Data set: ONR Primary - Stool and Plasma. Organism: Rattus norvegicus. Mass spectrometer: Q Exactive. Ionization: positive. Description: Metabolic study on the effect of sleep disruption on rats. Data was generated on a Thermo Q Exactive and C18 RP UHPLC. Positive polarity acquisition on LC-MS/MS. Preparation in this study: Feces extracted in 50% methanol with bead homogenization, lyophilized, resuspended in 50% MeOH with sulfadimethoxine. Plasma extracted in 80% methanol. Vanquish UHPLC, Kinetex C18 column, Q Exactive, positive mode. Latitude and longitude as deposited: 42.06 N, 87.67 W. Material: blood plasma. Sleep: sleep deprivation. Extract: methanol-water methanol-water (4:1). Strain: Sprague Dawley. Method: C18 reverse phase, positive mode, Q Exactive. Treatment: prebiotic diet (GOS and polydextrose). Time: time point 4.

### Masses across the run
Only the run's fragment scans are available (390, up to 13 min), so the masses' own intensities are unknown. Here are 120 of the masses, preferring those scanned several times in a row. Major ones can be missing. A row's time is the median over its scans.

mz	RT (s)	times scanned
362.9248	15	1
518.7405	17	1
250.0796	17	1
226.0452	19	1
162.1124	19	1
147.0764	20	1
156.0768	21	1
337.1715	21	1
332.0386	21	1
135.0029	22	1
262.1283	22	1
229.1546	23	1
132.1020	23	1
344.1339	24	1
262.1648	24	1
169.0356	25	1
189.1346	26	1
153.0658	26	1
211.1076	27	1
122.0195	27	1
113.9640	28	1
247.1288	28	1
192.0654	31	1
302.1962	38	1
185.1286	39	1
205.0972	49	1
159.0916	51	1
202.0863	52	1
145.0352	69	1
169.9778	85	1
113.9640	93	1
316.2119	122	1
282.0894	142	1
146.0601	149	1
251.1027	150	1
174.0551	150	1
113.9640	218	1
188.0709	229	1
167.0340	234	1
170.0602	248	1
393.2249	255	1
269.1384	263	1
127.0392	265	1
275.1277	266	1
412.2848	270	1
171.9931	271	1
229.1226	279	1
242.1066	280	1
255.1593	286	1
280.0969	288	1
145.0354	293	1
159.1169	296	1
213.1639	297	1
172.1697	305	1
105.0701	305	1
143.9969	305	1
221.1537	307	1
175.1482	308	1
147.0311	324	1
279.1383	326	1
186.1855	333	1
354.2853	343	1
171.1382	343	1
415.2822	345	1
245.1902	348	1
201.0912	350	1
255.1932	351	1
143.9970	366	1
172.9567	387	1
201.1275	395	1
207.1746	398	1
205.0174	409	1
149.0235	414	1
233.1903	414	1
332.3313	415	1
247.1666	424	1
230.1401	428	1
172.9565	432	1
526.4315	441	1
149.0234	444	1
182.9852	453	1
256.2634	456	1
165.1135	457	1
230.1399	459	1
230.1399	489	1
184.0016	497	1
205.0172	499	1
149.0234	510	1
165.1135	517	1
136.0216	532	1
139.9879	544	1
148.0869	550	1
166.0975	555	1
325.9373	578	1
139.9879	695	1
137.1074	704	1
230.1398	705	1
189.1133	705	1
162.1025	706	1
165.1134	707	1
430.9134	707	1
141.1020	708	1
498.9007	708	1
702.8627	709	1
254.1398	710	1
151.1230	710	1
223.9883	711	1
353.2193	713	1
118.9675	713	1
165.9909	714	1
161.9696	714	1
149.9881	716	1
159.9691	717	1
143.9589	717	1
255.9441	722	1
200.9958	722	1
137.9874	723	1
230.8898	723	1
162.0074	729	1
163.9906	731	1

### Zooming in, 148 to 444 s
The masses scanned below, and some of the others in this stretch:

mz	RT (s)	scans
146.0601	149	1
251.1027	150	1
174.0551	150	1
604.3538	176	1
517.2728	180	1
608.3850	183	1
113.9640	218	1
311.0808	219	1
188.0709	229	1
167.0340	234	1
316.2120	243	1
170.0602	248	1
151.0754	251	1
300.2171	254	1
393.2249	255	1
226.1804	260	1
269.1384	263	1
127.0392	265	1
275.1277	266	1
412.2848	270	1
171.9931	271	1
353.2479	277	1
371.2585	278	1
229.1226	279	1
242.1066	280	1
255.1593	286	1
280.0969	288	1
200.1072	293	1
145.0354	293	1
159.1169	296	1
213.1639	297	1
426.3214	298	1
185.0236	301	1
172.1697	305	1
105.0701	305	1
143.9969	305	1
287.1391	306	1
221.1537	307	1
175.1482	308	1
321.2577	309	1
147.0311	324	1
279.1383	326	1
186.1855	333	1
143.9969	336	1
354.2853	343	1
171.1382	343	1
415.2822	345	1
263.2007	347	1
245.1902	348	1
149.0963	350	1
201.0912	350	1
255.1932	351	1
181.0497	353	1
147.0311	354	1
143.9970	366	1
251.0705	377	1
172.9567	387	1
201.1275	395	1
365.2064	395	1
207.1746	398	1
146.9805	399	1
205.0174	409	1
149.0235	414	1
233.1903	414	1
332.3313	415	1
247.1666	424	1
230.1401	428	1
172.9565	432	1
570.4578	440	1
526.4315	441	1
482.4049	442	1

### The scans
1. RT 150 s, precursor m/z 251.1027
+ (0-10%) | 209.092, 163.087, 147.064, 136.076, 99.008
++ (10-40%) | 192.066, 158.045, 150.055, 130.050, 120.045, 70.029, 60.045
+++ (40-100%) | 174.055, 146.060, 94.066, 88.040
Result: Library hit: CC(=O)NC(CC(=O)c1ccccc1N)C(=O)O; C12H14N2O4; [M+H]+. Regioisomers cannot be ruled out by MS2.
Fragment ions: 209.092 C10H13N2O3+; 192.066 C10H10NO3+ (*C(CC(=O)c1ccccc1N)C(=O)O); 174.055 C10H8NO2+; 163.087 C9H11N2O+; 158.045 C6H8NO4+ (*C(=O)CC(NC(C)=O)C(=O)O); 150.055 C8H8NO2+; 146.060 C9H8NO+; 136.076 C8H10NO+ (*CC(=O)c1ccccc1N); 130.050 C5H8NO3+ (*CC(NC(C)=O)C(=O)O); 120.045 C7H6NO+ (*C(=O)c1ccccc1N); 99.008 C4H3O3+; 94.066 C6H8N+ (*c1ccccc1N); 88.040 C3H6NO2+; 70.029 C3H4NO+; 60.045 C2H6NO+

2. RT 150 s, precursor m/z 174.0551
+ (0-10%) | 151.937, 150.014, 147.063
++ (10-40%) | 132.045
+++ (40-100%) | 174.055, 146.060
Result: Composition C10H8NO2+; not identified further. (p = 1.00).
Chance of each structure: (2-oxo-2,3-dihydro-1H-indol-3-yl)acetic acid, O=C(O)CC1C(O)=Nc2ccccc21 as [M+H-H2O]+ 0.26; N-Phenylmaleimide, O=C1C=CC(=O)N1c1ccccc1 as [M+H]+ 0.04; none of these 0.70
Fragment ions: 174.055 C10H8NO2+ precursor; 146.060 C9H8NO+; 132.045 C8H6NO+

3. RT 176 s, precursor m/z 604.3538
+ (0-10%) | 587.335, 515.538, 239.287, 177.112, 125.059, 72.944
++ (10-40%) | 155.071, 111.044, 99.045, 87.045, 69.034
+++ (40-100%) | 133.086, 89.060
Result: Likely formula C26H50O14 ([M+NH4]+, ion C26H54NO14+). (p = 0.92).
Chance of each structure for C26H50O14 [M+NH4]+: OCCOCCOCCOCCOCCOC1COC2C(OCCOCCOCCOCCOCCO)COC12 (in silico) 0.11; OCCOCCOCCOCCOCCOCCOC1COC2C(OCCOCCOCCOCCO)COC12 (in silico) 0.04; none of these 0.85
Fragment ions: 177.112 C8H17O4+; 155.071 C8H11O3+; 133.086 C6H13O3+; 125.059 C7H9O2+; 111.044 C6H7O2+; 99.045 C5H7O2+; 89.060 C4H9O2+; 87.045 C4H7O2+; 69.034 C4H5O+

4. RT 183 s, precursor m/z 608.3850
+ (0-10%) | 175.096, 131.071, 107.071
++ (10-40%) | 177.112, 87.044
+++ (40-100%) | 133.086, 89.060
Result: HO-PEG13-OH, OCCOCCOCCOCCOCCOCCOCCOCCOCCOCCOCCOCCOCCO; C26H54O14, [M+NH4]+. No standard was run. (p = 0.97). Class: Organooxygen compounds.
Chance of each structure for C26H54O14 [M+NH4]+: HO-PEG13-OH, OCCOCCOCCOCCOCCOCCOCCOCCOCCOCCOCCOCCOCCO 0.97; none of these 0.03
Fragment ions: 177.112 C8H17O4+ (*CCOCCOCCOCCO); 175.096 C8H15O4+; 133.086 C6H13O3+ (*CCOCCOCCO); 131.071 C6H11O3+; 107.071 C4H11O3+ (*OCCOCCO); 89.060 C4H9O2+ (*CCOCCO); 87.044 C4H7O2+

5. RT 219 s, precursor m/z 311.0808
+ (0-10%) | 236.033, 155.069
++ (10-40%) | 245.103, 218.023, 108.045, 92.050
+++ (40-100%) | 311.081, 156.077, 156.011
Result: Level 2: Sulfadimethoxine | C12H14N4O4S | [M+H]+ | c1cc(S(=O)(=O)Nc2cc(OC)nc(OC)n2)ccc1N The spectrum does not separate it from Sulfadoxine (COc1ncnc(NS(=O)(=O)c2ccc(N)cc2)c1OC). (Benzene and substituted derivatives).
Fragment ions: 311.081 C12H15N4O4S+ precursor; 245.103 C12H13N4O2+; 218.023 C6H8N3O4S+; 156.077 C6H10N3O2+; 156.011 C6H6NO2S+; 108.045 C6H6NO+; 92.050 C6H6N+

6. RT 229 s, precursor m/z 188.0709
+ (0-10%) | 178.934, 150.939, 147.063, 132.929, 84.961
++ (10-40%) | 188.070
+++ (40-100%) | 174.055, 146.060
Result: Composition C11H10NO2+; not identified further. (p = 1.00).
Fragment ions: 188.070 C11H10NO2+ precursor; 174.055 C10H8NO2+; 146.060 C9H8NO+

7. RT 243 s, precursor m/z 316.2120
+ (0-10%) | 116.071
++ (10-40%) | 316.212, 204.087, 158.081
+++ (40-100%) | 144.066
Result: Likely formula C16H29NO5 ([M+H]+, ion C16H30NO5+). (p = 0.99). Class: Carboxylic acids and derivatives.
Fragment ions: 316.212 C16H30NO5+ precursor; 204.087 C8H14NO5+; 158.081 C7H12NO3+; 144.066 C6H10NO3+; 116.071 C5H10NO2+

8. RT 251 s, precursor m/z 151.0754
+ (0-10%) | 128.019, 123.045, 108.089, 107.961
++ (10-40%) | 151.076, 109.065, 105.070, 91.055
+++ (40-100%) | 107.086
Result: Likely formula C9H10O2 ([M+H]+, ion C9H11O2+). (p = 0.96). Class: Benzene and substituted derivatives.
Chance of each structure for C9H10O2 [M+H]+: 3,4-Dimethylbenzoic acid, Cc1ccc(C(=O)O)cc1C 0.22; Hydrocinnamic acid, O=C(O)CCc1ccccc1 0.09; 3,5-dimethylbenzoic acid, Cc1cc(C)cc(C(=O)O)c1 0.08; 2,3-dimethylbenzoic acid, Cc1cccc(C(=O)O)c1C 0.07; 2,4-dimethylbenzoic acid, Cc1ccc(C(=O)O)c(C)c1 0.05; none of these 0.49
Fragment ions: 151.076 C9H11O2+ precursor; 123.045 C7H7O2+; 109.065 C7H9O+; 107.086 C8H11+; 105.070 C8H9+; 91.055 C7H7+

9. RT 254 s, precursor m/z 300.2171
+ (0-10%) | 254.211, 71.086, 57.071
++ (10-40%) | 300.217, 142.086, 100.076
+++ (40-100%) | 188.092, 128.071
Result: Likely formula C16H29NO4 ([M+H]+, ion C16H30NO4+). (p = 0.99). Class: Carboxylic acids and derivatives.
Chance of each structure for C16H29NO4 [M+H]+: 4-(2-ethylhexoxy)-4-oxo-2-pyrrolidin-1-ylbutanoic acid, CCCCC(CC)COC(=O)CC(C(=O)O)N1CCCC1 0.22; CCCCC(CC)COC(=O)CCN1CCCC1C(=O)O (in silico) 0.08; none of these 0.70
Fragment ions: 300.217 C16H30NO4+ precursor; 254.211 C15H28NO2+; 188.092 C8H14NO4+; 142.086 C7H12NO2+; 128.071 C6H10NO2+; 100.076 C5H10NO+; 71.086 C5H11+; 57.071 C4H9+

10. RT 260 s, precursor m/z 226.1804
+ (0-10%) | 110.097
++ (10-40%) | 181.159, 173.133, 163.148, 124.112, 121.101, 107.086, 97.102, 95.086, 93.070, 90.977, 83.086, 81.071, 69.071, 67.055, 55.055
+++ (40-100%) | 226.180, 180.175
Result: Composition C13H24NO2+; not identified further. (p = 1.00).
Chance of each structure: 13-amino-13-oxotridecanoic acid, NC(=O)CCCCCCCCCCCC(=O)O as [M+H-H2O]+ (in silico) 0.09; azacyclotetradecane-2,14-dione, O=C1CCCCCCCCCCCC(=O)N1 as [M+H]+ 0.03; 12-(methylamino)-12-oxododecanoic acid, CNC(=O)CCCCCCCCCCC(=O)O as [M+H-H2O]+ 0.03; none of these 0.85
Fragment ions: 226.180 C13H24NO2+ precursor; 181.159 C12H21O+; 180.175 C12H22N+; 173.133 C13H17+; 163.148 C12H19+; 124.112 C8H14N+; 121.101 C9H13+; 110.097 C7H12N+; 107.086 C8H11+; 97.102 C7H13+; 95.086 C7H11+; 93.070 C7H9+; 83.086 C6H11+; 81.071 C6H9+; 69.071 C5H9+; 67.055 C5H7+; 55.055 C4H7+

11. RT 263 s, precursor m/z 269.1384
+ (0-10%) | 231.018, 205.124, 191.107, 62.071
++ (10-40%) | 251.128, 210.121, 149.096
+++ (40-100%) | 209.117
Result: Composition C14H21O5+; not identified further. (p = 0.99).
Fragment ions: 251.128 C14H19O4+; 209.117 C12H17O3+; 205.124 C13H17O2+; 191.107 C12H15O2+; 149.096 C10H13O+

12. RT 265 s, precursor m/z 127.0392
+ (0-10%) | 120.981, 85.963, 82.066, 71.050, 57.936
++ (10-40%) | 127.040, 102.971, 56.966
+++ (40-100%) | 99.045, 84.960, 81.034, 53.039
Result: Composition C6H7O3+; not identified further. (p = 1.00).
Fragment ions: 127.040 C6H7O3+ precursor; 99.045 C5H7O2+; 81.034 C5H5O+; 71.050 C4H7O+; 53.039 C4H5+

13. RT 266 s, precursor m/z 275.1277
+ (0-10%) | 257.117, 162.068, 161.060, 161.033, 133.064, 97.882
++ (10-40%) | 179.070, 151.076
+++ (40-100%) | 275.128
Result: Composition C16H19O4+; not identified further. (p = 0.99).
Fragment ions: 275.128 C16H19O4+ precursor; 257.117 C16H17O3+; 179.070 C10H11O3+; 162.068 C10H10O2+•; 161.060 C10H9O2+; 151.076 C9H11O2+; 133.064 C9H9O+

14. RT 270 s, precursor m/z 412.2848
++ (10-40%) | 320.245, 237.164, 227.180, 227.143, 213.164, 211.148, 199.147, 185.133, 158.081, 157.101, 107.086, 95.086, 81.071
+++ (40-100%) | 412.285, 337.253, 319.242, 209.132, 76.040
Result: Likely formula C26H41NO5 ([M+H-2H2O]+, ion C26H38NO3+). (p = 0.90). Class: Steroids and steroid derivatives.
Fragment ions: 412.285 C26H38NO3+ precursor; 337.253 C24H33O+; 319.242 C24H31+; 237.164 C18H21+; 227.180 C17H23+; 227.143 C16H19O+; 213.164 C16H21+; 211.148 C16H19+; 209.132 C16H17+; 185.133 C14H17+; 158.081 C7H12NO3+; 157.101 C12H13+; 107.086 C8H11+; 95.086 C7H11+; 81.071 C6H9+; 76.040 C2H6NO2+

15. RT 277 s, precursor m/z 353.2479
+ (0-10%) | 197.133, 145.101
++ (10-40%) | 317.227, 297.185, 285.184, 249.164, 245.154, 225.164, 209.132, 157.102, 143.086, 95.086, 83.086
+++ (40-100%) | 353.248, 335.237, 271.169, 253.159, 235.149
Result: Composition C24H33O2+; not identified further. (p = 0.99). Class: Steroids and steroid derivatives.
Fragment ions: 353.248 C24H33O2+ precursor; 335.237 C24H31O+; 317.227 C24H29+; 297.185 C20H25O2+; 271.169 C18H23O2+; 253.159 C18H21O+; 249.164 C19H21+; 245.154 C16H21O2+; 235.149 C18H19+; 225.164 C17H21+; 209.132 C16H17+; 197.133 C15H17+; 157.102 C12H13+; 145.101 C11H13+; 143.086 C11H11+; 95.086 C7H11+; 83.086 C6H11+

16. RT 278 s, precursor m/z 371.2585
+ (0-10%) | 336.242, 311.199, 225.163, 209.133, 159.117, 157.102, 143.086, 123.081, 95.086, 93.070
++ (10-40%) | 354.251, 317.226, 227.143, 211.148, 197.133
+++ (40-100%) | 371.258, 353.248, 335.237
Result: Level 3: related to the [M+H-H2O]+ ion of 12-Ketolithocholic acid, CC(CCC(=O)O)C1CCC2C3CCC4CC(O)CCC4(C)C3CC(=O)C12C, with -H2 (-2.0157 Da). (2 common, 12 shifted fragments) That gives C24H35O3+. The formula is firmer than the structure.
Fragment ions: 371.258 C24H35O3+ precursor; 353.248 C24H33O2+; 335.237 C24H31O+; 317.226 C24H29+; 227.143 C16H19O+; 225.163 C17H21+; 209.133 C16H17+; 197.133 C15H17+; 159.117 C12H15+; 157.102 C12H13+; 143.086 C11H11+; 123.081 C8H11O+; 95.086 C7H11+; 93.070 C7H9+

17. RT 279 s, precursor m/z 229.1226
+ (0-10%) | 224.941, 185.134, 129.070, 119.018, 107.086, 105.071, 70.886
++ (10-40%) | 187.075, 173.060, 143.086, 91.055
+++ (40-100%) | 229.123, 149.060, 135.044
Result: Composition C15H17O2+; not identified further. (p = 0.99).
Fragment ions: 229.123 C15H17O2+ precursor; 185.134 C14H17+; 173.060 C11H9O2+; 149.060 C9H9O2+; 143.086 C11H11+; 135.044 C8H7O2+; 129.070 C10H9+; 107.086 C8H11+; 105.071 C8H9+; 91.055 C7H7+

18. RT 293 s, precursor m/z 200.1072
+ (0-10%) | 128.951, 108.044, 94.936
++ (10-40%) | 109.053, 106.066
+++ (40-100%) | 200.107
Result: Likely formula C13H13NO ([M+H]+, ion C13H14NO+). (p = 0.99). Class: Benzene and substituted derivatives.
Chance of each structure for C13H13NO [M+H]+: p-(p-Toluidino)phenol, Cc1ccc(Nc2ccc(O)cc2)cc1 0.12; none of these 0.88
Fragment ions: 200.107 C13H14NO+ precursor; 109.053 C6H7NO+•; 108.044 C6H6NO+; 106.066 C7H8N+

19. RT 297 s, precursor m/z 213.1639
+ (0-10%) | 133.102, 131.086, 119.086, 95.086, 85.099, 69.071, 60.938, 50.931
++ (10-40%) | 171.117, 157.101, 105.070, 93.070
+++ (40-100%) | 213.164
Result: Composition C16H21+; not identified further. (p = 0.99).
Fragment ions: 213.164 C16H21+ precursor; 171.117 C13H15+; 157.101 C12H13+; 133.102 C10H13+; 131.086 C10H11+; 119.086 C9H11+; 105.070 C8H9+; 95.086 C7H11+; 93.070 C7H9+; 69.071 C5H9+

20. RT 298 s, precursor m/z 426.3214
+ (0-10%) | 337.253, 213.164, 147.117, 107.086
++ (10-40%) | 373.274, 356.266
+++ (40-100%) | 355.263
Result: [M+NH4]+ of cholic acid (C24H40O5); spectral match. CC(CCC(=O)O)C1CCC2C3C(O)CC4CC(O)CCC4(C)C3CC(O)C12C. Class: Steroids and steroid derivatives.
Fragment ions: 373.274 C24H37O3+; 355.263 C24H35O2+; 337.253 C24H33O+; 213.164 C16H21+; 147.117 C11H15+

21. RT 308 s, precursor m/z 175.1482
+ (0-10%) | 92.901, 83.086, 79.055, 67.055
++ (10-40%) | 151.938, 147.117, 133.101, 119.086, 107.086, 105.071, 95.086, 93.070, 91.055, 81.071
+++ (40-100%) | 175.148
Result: Composition C13H19+; not identified further. (p = 1.00).
Fragment ions: 175.148 C13H19+ precursor; 147.117 C11H15+; 133.101 C10H13+; 119.086 C9H11+; 107.086 C8H11+; 105.071 C8H9+; 95.086 C7H11+; 93.070 C7H9+; 91.055 C7H7+; 83.086 C6H11+; 81.071 C6H9+; 79.055 C6H7+; 67.055 C5H7+

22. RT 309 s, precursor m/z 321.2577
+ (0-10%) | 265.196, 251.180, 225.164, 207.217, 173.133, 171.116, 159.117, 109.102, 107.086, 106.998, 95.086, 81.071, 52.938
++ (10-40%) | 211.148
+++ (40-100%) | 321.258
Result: Tentative composition C24H33+. (p = 0.87).
Fragment ions: 321.258 C24H33+ precursor; 265.196 C20H25+; 251.180 C19H23+; 225.164 C17H21+; 211.148 C16H19+; 173.133 C13H17+; 171.116 C13H15+; 159.117 C12H15+; 109.102 C8H13+; 107.086 C8H11+; 95.086 C7H11+; 81.071 C6H9+

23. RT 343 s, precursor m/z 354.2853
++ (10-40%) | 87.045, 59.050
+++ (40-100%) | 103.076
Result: Likely formula C17H36O6 ([M+NH4]+, ion C17H40NO6+). (p = 0.92). Class: Organooxygen compounds.
Chance of each structure for C17H36O6 [M+NH4]+: CCCCOCCOCCOCOCCOCCOCCCC 0.42; none of these 0.58
Fragment ions: 103.076 C5H11O2+; 87.045 C4H7O2+; 59.050 C3H7O+

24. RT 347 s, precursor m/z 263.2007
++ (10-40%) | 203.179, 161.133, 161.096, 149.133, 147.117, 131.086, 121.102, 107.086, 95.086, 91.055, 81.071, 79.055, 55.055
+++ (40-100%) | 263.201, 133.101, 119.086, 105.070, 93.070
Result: Composition C17H27O2+; not identified further. (p = 1.00).
Fragment ions: 263.201 C17H27O2+ precursor; 203.179 C15H23+; 161.133 C12H17+; 161.096 C11H13O+; 149.133 C11H17+; 147.117 C11H15+; 133.101 C10H13+; 131.086 C10H11+; 121.102 C9H13+; 119.086 C9H11+; 107.086 C8H11+; 105.070 C8H9+; 95.086 C7H11+; 93.070 C7H9+; 91.055 C7H7+; 81.071 C6H9+; 79.055 C6H7+; 55.055 C4H7+

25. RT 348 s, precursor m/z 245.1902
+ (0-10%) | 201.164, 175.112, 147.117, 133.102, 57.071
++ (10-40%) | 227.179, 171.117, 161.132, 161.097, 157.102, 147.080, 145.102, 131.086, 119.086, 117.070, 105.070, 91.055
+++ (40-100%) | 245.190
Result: Composition C17H25O+; not identified further. (p = 1.00).
Chance of each structure for C17H26O2 [M+H-H2O]+: 5-(4-hexylphenyl)pentanoic acid, CCCCCCc1ccc(CCCCC(=O)O)cc1 0.06; 6-(4-pentylphenyl)hexanoic acid, CCCCCc1ccc(CCCCCC(=O)O)cc1 0.05; none of these 0.89
Fragment ions: 245.190 C17H25O+ precursor; 201.164 C15H21+; 175.112 C12H15O+; 171.117 C13H15+; 161.132 C12H17+; 161.097 C11H13O+; 157.102 C12H13+; 147.117 C11H15+; 147.080 C10H11O+; 145.102 C11H13+; 133.102 C10H13+; 131.086 C10H11+; 119.086 C9H11+; 117.070 C9H9+; 105.070 C8H9+; 91.055 C7H7+; 57.071 C4H9+

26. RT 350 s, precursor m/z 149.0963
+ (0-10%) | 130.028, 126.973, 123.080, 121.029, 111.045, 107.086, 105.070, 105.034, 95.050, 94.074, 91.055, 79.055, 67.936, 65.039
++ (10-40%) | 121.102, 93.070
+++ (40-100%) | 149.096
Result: Composition C10H13O+; not identified further. (p = 1.00).
Fragment ions: 149.096 C10H13O+ precursor; 123.080 C8H11O+; 121.102 C9H13+; 107.086 C8H11+; 105.070 C8H9+; 105.034 C7H5O+; 95.050 C6H7O+; 93.070 C7H9+; 91.055 C7H7+; 79.055 C6H7+; 65.039 C5H5+

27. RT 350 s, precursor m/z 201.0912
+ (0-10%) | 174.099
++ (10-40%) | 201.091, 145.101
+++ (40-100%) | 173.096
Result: Composition C13H13O2+; not identified further. (p = 0.99).
Fragment ions: 201.091 C13H13O2+ precursor; 173.096 C12H13O+; 145.101 C11H13+

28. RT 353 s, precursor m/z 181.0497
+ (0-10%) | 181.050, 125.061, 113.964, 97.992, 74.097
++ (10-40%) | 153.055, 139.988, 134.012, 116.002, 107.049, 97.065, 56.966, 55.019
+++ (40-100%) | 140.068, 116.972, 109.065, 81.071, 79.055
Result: Composition C9H9O4+; not identified further. (p = 0.99).
Fragment ions: 181.050 C9H9O4+ precursor; 153.055 C8H9O3+; 125.061 C7H9O2+; 109.065 C7H9O+; 107.049 C7H7O+; 97.065 C6H9O+; 81.071 C6H9+; 79.055 C6H7+; 55.019 C3H3O+

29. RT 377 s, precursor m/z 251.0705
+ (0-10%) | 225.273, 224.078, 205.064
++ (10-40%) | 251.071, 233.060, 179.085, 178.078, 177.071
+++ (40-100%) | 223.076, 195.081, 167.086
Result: Composition C16H11O3+; not identified further. (p = 1.00).
Fragment ions: 251.071 C16H11O3+ precursor; 233.060 C16H9O2+; 223.076 C15H11O2+; 205.064 C15H9O+; 195.081 C14H11O+; 179.085 C14H11+; 178.078 C14H10+•; 177.071 C14H9+; 167.086 C13H11+

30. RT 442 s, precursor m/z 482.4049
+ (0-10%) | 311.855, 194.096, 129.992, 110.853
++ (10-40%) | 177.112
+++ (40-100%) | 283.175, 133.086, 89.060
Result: Likely formula C25H52O7 ([M+NH4]+, ion C25H56NO7+). (p = 0.92). Class: Organooxygen compounds.
Chance of each structure for C25H52O7 [M+NH4]+: CCCCCCCCCCCCCOCCOCCOCCOCCOCCOCCO 0.28; CCCCCCCCCCCC(C)OCCOCCOCCOCCOCCOCCO (in silico) 0.06; none of these 0.66
Fragment ions: 283.175 C12H27O7+

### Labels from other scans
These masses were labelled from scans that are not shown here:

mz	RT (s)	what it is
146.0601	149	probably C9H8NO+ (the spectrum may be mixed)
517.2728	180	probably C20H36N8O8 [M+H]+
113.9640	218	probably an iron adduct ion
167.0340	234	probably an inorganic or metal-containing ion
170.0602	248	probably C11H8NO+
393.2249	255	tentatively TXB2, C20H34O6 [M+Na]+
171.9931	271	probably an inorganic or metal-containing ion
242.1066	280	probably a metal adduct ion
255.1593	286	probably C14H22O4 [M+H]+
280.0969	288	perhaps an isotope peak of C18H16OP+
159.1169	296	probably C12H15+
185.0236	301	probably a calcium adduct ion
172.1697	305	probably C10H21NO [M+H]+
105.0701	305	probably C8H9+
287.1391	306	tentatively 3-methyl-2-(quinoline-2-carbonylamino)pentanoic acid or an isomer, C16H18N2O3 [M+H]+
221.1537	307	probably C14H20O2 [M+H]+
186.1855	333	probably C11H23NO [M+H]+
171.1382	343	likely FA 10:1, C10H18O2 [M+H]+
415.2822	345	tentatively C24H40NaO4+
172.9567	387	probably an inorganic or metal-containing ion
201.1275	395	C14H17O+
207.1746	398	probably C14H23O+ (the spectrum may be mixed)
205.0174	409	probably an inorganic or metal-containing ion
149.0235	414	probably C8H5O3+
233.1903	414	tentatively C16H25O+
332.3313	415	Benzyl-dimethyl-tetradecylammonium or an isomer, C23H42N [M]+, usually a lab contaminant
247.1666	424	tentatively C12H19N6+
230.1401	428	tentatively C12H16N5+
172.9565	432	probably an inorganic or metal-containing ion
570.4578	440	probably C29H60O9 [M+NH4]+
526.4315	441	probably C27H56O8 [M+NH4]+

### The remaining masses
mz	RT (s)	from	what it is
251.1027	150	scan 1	putatively CC(=O)NC(CC(=O)c1ccccc1N)C(=O)O, C12H14N2O4 [M+H]+
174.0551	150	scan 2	C10H8NO2+
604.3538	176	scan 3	probably C26H50O14 [M+NH4]+
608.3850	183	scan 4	HO-PEG13-OH, C26H54O14 [M+NH4]+, usually a lab contaminant
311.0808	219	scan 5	putatively Sulfadimethoxine or an isomer, C12H14N4O4S [M+H]+, often an added standard
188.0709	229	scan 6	C11H10NO2+
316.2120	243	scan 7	probably C16H29NO5 [M+H]+
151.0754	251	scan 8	probably C9H10O2 [M+H]+
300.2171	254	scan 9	probably C16H29NO4 [M+H]+
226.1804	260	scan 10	C13H24NO2+
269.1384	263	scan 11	C14H21O5+
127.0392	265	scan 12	C6H7O3+
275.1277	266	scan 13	C16H19O4+
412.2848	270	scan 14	probably C26H41NO5 [M+H-2H2O]+
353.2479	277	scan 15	C24H33O2+
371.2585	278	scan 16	C24H35O3+
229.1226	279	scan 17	C15H17O2+
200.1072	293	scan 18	probably C13H13NO [M+H]+
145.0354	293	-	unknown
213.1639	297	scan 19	C16H21+
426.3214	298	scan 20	putatively cholic acid, C24H40O5 [M+NH4]+
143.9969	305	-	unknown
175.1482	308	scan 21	C13H19+
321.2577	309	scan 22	tentatively C24H33+
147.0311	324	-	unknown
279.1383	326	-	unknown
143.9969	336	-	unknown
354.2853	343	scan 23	probably C17H36O6 [M+NH4]+
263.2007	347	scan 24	C17H27O2+
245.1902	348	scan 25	C17H25O+
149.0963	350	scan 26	C10H13O+
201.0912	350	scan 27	C13H13O2+
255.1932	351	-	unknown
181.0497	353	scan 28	C9H9O4+
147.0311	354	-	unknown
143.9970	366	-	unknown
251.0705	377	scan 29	C16H11O3+
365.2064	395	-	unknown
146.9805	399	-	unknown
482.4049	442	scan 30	probably C25H52O7 [M+NH4]+